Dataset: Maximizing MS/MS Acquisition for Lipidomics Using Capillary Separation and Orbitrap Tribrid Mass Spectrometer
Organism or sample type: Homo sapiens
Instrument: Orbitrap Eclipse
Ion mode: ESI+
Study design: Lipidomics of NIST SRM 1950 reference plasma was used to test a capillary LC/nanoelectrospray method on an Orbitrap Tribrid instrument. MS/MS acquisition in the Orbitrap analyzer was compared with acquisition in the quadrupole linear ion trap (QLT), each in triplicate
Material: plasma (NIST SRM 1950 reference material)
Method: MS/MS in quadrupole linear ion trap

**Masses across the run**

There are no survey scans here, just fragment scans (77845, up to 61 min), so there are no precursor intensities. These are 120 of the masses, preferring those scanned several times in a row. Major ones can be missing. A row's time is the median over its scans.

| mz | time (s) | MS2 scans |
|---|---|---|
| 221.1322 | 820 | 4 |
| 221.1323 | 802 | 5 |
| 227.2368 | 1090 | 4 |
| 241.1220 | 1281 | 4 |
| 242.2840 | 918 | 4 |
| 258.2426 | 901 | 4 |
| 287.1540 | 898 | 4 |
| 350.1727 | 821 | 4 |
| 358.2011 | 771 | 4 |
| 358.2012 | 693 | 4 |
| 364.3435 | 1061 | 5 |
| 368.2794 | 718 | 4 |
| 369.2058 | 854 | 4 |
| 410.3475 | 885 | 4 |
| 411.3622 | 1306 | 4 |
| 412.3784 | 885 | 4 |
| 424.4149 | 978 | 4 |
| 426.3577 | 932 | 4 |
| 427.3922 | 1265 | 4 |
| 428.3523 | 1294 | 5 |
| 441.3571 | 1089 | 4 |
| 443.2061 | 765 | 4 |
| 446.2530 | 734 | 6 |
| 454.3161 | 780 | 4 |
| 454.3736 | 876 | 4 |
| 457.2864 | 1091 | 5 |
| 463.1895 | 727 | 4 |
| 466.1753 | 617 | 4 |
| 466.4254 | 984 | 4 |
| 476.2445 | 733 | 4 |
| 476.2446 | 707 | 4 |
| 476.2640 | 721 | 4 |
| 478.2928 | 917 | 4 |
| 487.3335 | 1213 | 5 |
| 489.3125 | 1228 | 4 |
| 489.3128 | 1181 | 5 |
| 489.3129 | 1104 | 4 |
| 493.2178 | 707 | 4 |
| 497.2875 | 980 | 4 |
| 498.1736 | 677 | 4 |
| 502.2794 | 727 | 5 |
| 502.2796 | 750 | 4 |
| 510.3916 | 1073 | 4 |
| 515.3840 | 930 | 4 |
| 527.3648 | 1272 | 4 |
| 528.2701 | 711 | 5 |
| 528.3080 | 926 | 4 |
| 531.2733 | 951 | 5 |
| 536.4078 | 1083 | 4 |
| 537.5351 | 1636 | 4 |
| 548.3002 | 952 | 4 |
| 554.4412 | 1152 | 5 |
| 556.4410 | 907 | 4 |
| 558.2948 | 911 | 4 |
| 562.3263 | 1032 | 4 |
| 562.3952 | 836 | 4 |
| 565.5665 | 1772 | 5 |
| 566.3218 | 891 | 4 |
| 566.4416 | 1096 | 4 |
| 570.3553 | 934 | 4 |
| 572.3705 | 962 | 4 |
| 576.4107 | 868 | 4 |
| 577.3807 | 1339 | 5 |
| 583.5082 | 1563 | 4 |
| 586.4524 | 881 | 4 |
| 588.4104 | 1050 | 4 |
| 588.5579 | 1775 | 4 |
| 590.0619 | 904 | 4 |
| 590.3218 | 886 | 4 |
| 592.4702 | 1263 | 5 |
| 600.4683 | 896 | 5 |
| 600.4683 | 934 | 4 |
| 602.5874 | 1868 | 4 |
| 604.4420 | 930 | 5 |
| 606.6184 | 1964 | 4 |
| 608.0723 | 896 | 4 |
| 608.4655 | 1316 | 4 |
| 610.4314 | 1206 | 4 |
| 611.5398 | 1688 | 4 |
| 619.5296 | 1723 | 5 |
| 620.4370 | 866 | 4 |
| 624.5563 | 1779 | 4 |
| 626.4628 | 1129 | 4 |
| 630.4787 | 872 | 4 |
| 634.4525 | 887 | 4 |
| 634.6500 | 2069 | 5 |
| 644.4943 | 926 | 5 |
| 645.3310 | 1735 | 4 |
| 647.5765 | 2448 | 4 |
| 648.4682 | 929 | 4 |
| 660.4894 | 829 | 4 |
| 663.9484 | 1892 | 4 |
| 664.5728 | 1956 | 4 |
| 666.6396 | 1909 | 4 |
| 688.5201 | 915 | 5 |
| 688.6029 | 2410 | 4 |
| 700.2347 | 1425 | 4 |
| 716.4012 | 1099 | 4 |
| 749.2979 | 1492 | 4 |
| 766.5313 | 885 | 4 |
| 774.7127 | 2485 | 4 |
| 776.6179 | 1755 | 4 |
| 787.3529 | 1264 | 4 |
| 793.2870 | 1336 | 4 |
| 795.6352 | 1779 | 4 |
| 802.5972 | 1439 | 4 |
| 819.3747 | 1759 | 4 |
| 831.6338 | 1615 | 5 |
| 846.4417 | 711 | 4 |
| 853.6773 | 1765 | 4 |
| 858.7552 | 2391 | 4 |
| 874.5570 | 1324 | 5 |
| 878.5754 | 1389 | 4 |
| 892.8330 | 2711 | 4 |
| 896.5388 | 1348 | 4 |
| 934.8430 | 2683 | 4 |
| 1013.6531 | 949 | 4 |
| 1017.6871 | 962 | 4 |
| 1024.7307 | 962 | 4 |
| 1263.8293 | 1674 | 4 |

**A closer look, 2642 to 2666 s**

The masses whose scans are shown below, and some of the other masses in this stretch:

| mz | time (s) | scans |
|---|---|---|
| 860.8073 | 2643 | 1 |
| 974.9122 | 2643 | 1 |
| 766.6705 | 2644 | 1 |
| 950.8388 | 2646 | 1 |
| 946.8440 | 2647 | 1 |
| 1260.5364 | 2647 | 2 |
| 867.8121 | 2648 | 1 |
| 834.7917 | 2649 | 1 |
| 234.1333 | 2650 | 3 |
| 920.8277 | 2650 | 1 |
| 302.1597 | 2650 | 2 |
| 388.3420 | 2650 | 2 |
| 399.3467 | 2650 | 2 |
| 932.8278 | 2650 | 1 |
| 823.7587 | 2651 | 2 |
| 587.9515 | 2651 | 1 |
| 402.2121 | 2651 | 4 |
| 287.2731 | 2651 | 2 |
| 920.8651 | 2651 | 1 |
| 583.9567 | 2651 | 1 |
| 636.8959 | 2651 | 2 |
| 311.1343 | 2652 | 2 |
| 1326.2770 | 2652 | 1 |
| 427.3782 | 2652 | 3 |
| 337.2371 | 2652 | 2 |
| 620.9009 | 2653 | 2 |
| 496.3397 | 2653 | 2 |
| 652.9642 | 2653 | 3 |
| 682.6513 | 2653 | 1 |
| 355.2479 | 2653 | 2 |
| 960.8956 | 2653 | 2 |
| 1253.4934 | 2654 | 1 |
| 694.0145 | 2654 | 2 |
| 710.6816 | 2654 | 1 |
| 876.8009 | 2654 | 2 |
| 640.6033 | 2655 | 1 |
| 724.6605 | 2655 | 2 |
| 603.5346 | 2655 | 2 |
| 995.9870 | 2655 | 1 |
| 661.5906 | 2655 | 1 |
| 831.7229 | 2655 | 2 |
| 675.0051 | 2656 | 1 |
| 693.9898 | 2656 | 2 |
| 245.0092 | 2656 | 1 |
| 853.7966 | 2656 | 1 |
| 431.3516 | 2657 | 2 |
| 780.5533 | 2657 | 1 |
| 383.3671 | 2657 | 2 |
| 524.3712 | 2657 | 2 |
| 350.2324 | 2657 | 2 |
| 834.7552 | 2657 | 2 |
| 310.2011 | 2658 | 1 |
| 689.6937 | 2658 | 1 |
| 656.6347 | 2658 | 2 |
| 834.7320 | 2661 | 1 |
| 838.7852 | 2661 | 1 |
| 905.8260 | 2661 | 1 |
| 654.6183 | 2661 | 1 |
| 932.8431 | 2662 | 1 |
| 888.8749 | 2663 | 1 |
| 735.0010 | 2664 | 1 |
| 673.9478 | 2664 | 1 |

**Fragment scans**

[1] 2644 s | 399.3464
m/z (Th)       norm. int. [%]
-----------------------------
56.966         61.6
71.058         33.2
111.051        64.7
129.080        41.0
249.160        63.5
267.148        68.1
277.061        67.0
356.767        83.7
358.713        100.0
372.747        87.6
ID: Tentative composition C24H47O4+. This scan alone may not settle the call. Some main peaks are unassigned, so the spectrum may be mixed.

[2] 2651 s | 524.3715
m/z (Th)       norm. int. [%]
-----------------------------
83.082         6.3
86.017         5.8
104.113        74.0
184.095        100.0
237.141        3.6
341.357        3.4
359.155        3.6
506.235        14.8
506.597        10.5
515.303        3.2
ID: Tentative composition C26H55NO7P+. This scan alone may not settle the call.

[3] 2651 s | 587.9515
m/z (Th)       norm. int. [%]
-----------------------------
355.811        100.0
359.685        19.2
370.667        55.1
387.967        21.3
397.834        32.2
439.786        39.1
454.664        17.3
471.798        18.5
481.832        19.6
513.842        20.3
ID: Reads as inorganic or metal-containing ion.

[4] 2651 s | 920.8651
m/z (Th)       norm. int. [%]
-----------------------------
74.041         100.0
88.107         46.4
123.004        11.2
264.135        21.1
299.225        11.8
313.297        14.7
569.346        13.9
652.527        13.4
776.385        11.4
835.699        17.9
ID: Tentative composition C58H114NO6+. Some main peaks are unassigned, so the spectrum may be mixed.

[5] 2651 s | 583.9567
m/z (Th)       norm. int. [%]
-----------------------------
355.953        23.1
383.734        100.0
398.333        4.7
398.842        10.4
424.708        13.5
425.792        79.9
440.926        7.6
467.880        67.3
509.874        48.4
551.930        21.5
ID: Reads as inorganic or metal-containing ion.

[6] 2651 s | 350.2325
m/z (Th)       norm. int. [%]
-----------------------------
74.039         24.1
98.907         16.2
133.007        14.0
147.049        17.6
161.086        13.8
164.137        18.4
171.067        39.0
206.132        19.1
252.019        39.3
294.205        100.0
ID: The ion is C20H32NO4+.

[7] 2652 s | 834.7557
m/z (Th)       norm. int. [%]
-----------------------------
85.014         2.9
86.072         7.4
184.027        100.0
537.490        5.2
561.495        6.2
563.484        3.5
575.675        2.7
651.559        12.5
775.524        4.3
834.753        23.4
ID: Tentative composition C52H100NO6+. This scan alone may not settle the call. Some main peaks are unassigned, so the spectrum may be mixed.

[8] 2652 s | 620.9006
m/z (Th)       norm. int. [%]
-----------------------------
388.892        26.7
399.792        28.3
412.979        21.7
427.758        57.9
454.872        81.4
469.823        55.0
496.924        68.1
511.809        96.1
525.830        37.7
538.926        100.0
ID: Reads as inorganic or metal-containing ion.

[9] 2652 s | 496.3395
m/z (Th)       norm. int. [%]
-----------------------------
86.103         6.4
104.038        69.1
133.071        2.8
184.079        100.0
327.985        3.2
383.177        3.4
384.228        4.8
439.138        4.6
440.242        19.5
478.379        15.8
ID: Tentative composition C24H51NO7P+. This scan alone may not settle the call. Some main peaks are unassigned, so the spectrum may be mixed.

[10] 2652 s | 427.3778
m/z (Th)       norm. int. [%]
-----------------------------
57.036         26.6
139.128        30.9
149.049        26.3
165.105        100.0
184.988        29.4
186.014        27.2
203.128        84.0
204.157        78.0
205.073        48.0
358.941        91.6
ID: Tentative composition C26H51O4+. Some main peaks are unassigned, so the spectrum may be mixed.

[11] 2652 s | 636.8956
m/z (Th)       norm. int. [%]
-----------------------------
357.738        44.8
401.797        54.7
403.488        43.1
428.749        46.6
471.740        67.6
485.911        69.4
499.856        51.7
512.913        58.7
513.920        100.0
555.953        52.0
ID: Reads as inorganic or metal-containing ion.

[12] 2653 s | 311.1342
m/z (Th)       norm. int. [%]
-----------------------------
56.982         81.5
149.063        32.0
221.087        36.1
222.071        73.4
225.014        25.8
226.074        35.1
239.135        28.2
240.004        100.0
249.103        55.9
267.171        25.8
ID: Reads as siloxane background ion. This scan alone may not settle the call.

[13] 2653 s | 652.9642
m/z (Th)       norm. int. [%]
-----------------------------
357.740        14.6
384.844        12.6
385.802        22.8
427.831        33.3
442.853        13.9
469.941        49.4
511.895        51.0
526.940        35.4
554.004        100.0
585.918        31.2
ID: Reads as inorganic or metal-containing ion.

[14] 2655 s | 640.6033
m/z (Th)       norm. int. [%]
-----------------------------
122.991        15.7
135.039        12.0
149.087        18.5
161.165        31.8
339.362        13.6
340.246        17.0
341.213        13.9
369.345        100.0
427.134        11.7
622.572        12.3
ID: Tentative composition C43H78NO2+. Some main peaks are unassigned, so the spectrum may be mixed.

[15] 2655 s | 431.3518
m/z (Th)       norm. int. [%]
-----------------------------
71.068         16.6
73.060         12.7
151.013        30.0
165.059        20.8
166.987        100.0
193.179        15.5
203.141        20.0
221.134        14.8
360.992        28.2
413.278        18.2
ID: The ion is C28H47O3+. This scan alone may not settle the call. Some main peaks are unassigned, so the spectrum may be mixed.

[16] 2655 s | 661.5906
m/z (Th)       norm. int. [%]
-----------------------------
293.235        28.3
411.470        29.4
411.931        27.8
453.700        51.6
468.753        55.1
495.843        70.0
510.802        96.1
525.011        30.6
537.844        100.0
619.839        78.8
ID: Reads as inorganic or metal-containing ion.

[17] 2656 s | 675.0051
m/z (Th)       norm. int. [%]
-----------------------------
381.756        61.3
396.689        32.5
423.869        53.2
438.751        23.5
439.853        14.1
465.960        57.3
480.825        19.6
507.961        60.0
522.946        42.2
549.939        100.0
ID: Reads as inorganic or metal-containing ion.

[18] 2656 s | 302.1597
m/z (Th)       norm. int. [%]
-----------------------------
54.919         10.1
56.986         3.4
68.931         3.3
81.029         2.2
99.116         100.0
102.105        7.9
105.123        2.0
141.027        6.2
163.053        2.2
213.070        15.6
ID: Likely formula C14H20O6 ([M+NH4]+, ion C14H24NO6+). This scan alone may not settle the call.
Assigned peaks:
  99.116 = C7H15+

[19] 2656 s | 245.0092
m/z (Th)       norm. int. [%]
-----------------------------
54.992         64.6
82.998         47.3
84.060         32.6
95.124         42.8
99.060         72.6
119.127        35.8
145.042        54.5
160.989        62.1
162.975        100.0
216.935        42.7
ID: Unknown.

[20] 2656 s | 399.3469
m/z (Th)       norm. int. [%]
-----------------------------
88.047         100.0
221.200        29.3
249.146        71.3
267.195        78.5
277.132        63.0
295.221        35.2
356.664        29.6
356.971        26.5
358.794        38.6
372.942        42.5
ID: Tentative composition C24H47O4+. This scan alone may not settle the call. Some main peaks are unassigned, so the spectrum may be mixed.

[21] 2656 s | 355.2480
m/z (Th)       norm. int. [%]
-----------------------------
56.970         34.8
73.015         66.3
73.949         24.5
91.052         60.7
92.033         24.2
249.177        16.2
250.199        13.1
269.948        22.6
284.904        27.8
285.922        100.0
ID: Tentative composition C20H35O5+. Another ion of the same compound would help confirm this. Some main peaks are unassigned, so the spectrum may be mixed.

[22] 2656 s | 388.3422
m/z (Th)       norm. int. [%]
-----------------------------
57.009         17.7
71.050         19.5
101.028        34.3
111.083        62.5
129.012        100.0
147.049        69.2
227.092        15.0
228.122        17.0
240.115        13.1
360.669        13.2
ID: Tentative composition C22H46NO4+. Some main peaks are unassigned, so the spectrum may be mixed.

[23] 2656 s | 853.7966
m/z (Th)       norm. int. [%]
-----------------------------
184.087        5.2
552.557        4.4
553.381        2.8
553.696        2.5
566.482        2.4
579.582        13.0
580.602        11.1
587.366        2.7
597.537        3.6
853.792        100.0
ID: Tentative composition C52H105N2O6+. Another ion of the same compound would help confirm this.
Assigned peaks:
  184.087 = C13H12O+•
  579.582 = C37H75N2O2+
  580.602 = C38H78NO2+
  853.792 = precursor

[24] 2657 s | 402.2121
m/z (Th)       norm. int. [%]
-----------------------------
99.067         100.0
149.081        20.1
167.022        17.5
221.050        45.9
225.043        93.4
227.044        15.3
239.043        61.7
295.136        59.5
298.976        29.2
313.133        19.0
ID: Reads as siloxane background ion. This scan alone may not settle the call.

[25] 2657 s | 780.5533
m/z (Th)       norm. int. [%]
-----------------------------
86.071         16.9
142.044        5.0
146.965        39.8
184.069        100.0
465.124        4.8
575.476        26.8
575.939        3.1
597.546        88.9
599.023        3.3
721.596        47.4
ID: Tentative composition C44H79NO8P+.

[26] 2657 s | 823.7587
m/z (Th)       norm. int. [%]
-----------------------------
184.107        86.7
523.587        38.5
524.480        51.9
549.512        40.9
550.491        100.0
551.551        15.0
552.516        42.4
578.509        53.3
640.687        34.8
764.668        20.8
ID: Tentative composition C51H100NO6+. What was isolated is the M+1 isotope of that ion.

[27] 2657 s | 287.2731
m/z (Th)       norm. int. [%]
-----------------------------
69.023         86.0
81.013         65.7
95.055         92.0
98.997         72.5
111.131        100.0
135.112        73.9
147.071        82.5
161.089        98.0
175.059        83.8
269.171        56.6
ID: Unassigned.

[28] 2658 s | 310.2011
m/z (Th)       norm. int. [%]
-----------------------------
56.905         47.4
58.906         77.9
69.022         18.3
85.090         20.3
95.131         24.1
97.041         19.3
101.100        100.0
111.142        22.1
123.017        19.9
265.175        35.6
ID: Tentative composition C17H28NO4+. Some main peaks are unassigned, so the spectrum may be mixed.

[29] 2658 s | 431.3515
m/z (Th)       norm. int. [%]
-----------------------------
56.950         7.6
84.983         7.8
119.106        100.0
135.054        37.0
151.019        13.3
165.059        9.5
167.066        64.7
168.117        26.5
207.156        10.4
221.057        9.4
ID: The ion is C28H47O3+. This scan alone may not settle the call. Some main peaks are unassigned, so the spectrum may be mixed.

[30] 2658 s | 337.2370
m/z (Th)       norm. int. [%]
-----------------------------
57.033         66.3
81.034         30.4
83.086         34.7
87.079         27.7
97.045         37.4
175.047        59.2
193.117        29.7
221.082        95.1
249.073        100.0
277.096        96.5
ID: Tentative composition C20H33O4+. Some main peaks are unassigned, so the spectrum may be mixed.

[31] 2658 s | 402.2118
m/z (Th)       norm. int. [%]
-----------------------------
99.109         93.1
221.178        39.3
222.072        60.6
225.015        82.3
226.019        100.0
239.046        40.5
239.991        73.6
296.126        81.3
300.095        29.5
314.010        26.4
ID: Reads as siloxane background ion. This scan alone may not settle the call.

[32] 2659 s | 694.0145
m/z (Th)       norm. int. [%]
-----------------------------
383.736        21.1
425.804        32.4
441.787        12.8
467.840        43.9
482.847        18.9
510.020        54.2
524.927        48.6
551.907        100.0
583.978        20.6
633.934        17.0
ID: Reads as inorganic or metal-containing ion.

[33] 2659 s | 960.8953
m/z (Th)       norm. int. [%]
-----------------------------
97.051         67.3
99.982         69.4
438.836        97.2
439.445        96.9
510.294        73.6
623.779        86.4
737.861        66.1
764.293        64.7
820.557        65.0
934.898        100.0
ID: Tentative composition C61H118NO6+. Some main peaks are unassigned, so the spectrum may be mixed.

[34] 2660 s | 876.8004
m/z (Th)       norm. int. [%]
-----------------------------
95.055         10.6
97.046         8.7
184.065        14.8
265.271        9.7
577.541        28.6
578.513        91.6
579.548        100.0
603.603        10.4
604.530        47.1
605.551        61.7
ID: Tentative composition C55H106NO6+.

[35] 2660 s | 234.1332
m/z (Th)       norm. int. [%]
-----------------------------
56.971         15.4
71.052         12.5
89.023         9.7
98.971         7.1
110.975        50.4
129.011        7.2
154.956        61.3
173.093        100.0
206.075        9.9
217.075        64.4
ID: No confident match or formula.

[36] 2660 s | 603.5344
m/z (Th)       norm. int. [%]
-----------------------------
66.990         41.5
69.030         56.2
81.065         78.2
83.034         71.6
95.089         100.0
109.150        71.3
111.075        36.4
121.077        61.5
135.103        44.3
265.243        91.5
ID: Tentative composition C39H71O4+.

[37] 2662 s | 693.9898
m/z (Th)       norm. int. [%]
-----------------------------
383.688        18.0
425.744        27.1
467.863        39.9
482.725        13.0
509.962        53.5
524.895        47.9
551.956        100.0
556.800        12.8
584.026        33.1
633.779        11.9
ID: Reads as inorganic or metal-containing ion.

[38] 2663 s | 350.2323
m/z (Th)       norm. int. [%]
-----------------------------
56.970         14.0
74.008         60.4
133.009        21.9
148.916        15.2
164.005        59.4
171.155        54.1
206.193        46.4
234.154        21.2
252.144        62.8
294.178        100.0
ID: Tentative composition C20H32NO4+. Some main peaks are unassigned, so the spectrum may be mixed.

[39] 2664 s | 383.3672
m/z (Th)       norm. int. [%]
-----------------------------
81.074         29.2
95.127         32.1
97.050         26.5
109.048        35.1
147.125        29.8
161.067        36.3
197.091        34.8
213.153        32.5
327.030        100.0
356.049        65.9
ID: Not annotated.

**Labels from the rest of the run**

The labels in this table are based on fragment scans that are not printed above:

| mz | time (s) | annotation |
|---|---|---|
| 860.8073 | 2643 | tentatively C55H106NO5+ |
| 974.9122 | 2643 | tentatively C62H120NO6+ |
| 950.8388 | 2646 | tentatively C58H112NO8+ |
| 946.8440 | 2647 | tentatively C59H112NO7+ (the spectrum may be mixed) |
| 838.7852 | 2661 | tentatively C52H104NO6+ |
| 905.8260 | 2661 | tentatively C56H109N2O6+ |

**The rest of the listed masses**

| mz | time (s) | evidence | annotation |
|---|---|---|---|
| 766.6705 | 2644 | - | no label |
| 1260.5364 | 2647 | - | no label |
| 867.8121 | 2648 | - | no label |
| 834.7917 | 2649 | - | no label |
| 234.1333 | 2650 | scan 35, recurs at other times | no label (perhaps background, or a peak's tail) |
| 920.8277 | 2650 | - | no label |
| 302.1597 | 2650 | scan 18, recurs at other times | probably C14H20O6 [M+NH4]+ (perhaps background, or a peak's tail) |
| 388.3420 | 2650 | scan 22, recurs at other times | tentatively C22H46NO4+ (the spectrum may be mixed) (perhaps background, or a peak's tail) |
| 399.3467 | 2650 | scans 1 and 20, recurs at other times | tentatively C24H47O4+ (the spectrum may be mixed) (perhaps background, or a peak's tail) |
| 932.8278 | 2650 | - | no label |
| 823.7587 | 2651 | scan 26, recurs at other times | perhaps an isotope peak of C51H100NO6+ (perhaps background, or a peak's tail) |
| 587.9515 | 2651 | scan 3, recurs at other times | probably an inorganic or metal-containing ion (perhaps background, or a peak's tail) |
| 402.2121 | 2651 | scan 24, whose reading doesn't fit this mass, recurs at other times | no label (perhaps background, or a peak's tail) |
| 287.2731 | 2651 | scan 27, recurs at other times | no label (perhaps background, or a peak's tail) |
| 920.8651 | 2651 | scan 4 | tentatively C58H114NO6+ (the spectrum may be mixed) |
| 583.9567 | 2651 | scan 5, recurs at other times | probably an inorganic or metal-containing ion (perhaps background, or a peak's tail) |
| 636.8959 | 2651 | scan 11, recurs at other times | probably an inorganic or metal-containing ion (perhaps background, or a peak's tail) |
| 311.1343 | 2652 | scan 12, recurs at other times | probably a siloxane background ion (perhaps background, or a peak's tail) |
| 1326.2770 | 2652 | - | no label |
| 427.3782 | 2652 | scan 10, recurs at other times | tentatively C26H51O4+ (the spectrum may be mixed) (perhaps background, or a peak's tail) |
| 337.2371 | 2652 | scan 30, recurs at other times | tentatively C20H33O4+ (the spectrum may be mixed) (perhaps background, or a peak's tail) |
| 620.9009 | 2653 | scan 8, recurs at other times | probably an inorganic or metal-containing ion (perhaps background, or a peak's tail) |
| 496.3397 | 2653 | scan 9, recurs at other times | tentatively C24H51NO7P+ (the spectrum may be mixed) (perhaps background, or a peak's tail) |
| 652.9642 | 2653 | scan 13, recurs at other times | probably an inorganic or metal-containing ion (perhaps background, or a peak's tail) |
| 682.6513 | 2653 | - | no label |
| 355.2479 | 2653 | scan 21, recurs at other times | tentatively C20H35O5+ (the spectrum may be mixed) (perhaps background, or a peak's tail) |
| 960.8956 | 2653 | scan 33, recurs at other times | tentatively C61H118NO6+ (the spectrum may be mixed) (perhaps background, or a peak's tail) |
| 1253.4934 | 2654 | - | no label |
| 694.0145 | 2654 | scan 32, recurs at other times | probably an inorganic or metal-containing ion (perhaps background, or a peak's tail) |
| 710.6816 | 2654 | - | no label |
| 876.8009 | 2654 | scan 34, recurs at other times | tentatively C55H106NO6+ (perhaps background, or a peak's tail) |
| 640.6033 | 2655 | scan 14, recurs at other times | tentatively C43H78NO2+ (the spectrum may be mixed) (perhaps background, or a peak's tail) |
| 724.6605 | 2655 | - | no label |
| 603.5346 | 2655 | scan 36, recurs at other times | tentatively C39H71O4+ (perhaps background, or a peak's tail) |
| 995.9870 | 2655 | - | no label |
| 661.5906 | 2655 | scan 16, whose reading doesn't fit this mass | no label |
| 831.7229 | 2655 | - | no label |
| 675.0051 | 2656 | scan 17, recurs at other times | probably an inorganic or metal-containing ion (perhaps background, or a peak's tail) |
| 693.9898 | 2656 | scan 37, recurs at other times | probably an inorganic or metal-containing ion (perhaps background, or a peak's tail) |
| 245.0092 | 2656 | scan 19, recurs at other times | no label (perhaps background, or a peak's tail) |
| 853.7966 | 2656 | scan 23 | tentatively C52H105N2O6+ |
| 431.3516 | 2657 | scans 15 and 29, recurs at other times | probably C28H47O3+ (the spectrum may be mixed) (perhaps background, or a peak's tail) |
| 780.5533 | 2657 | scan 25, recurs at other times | tentatively C44H79NO8P+ (perhaps background, or a peak's tail) |
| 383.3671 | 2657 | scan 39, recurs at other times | no label (perhaps background, or a peak's tail) |
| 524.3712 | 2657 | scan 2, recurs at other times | tentatively C26H55NO7P+ (perhaps background, or a peak's tail) |
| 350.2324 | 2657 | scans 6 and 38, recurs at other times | probably C20H32NO4+ (perhaps background, or a peak's tail) |
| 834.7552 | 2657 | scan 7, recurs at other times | tentatively C52H100NO6+ (the spectrum may be mixed) (perhaps background, or a peak's tail) |
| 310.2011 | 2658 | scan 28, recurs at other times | tentatively C17H28NO4+ (the spectrum may be mixed) (perhaps background, or a peak's tail) |
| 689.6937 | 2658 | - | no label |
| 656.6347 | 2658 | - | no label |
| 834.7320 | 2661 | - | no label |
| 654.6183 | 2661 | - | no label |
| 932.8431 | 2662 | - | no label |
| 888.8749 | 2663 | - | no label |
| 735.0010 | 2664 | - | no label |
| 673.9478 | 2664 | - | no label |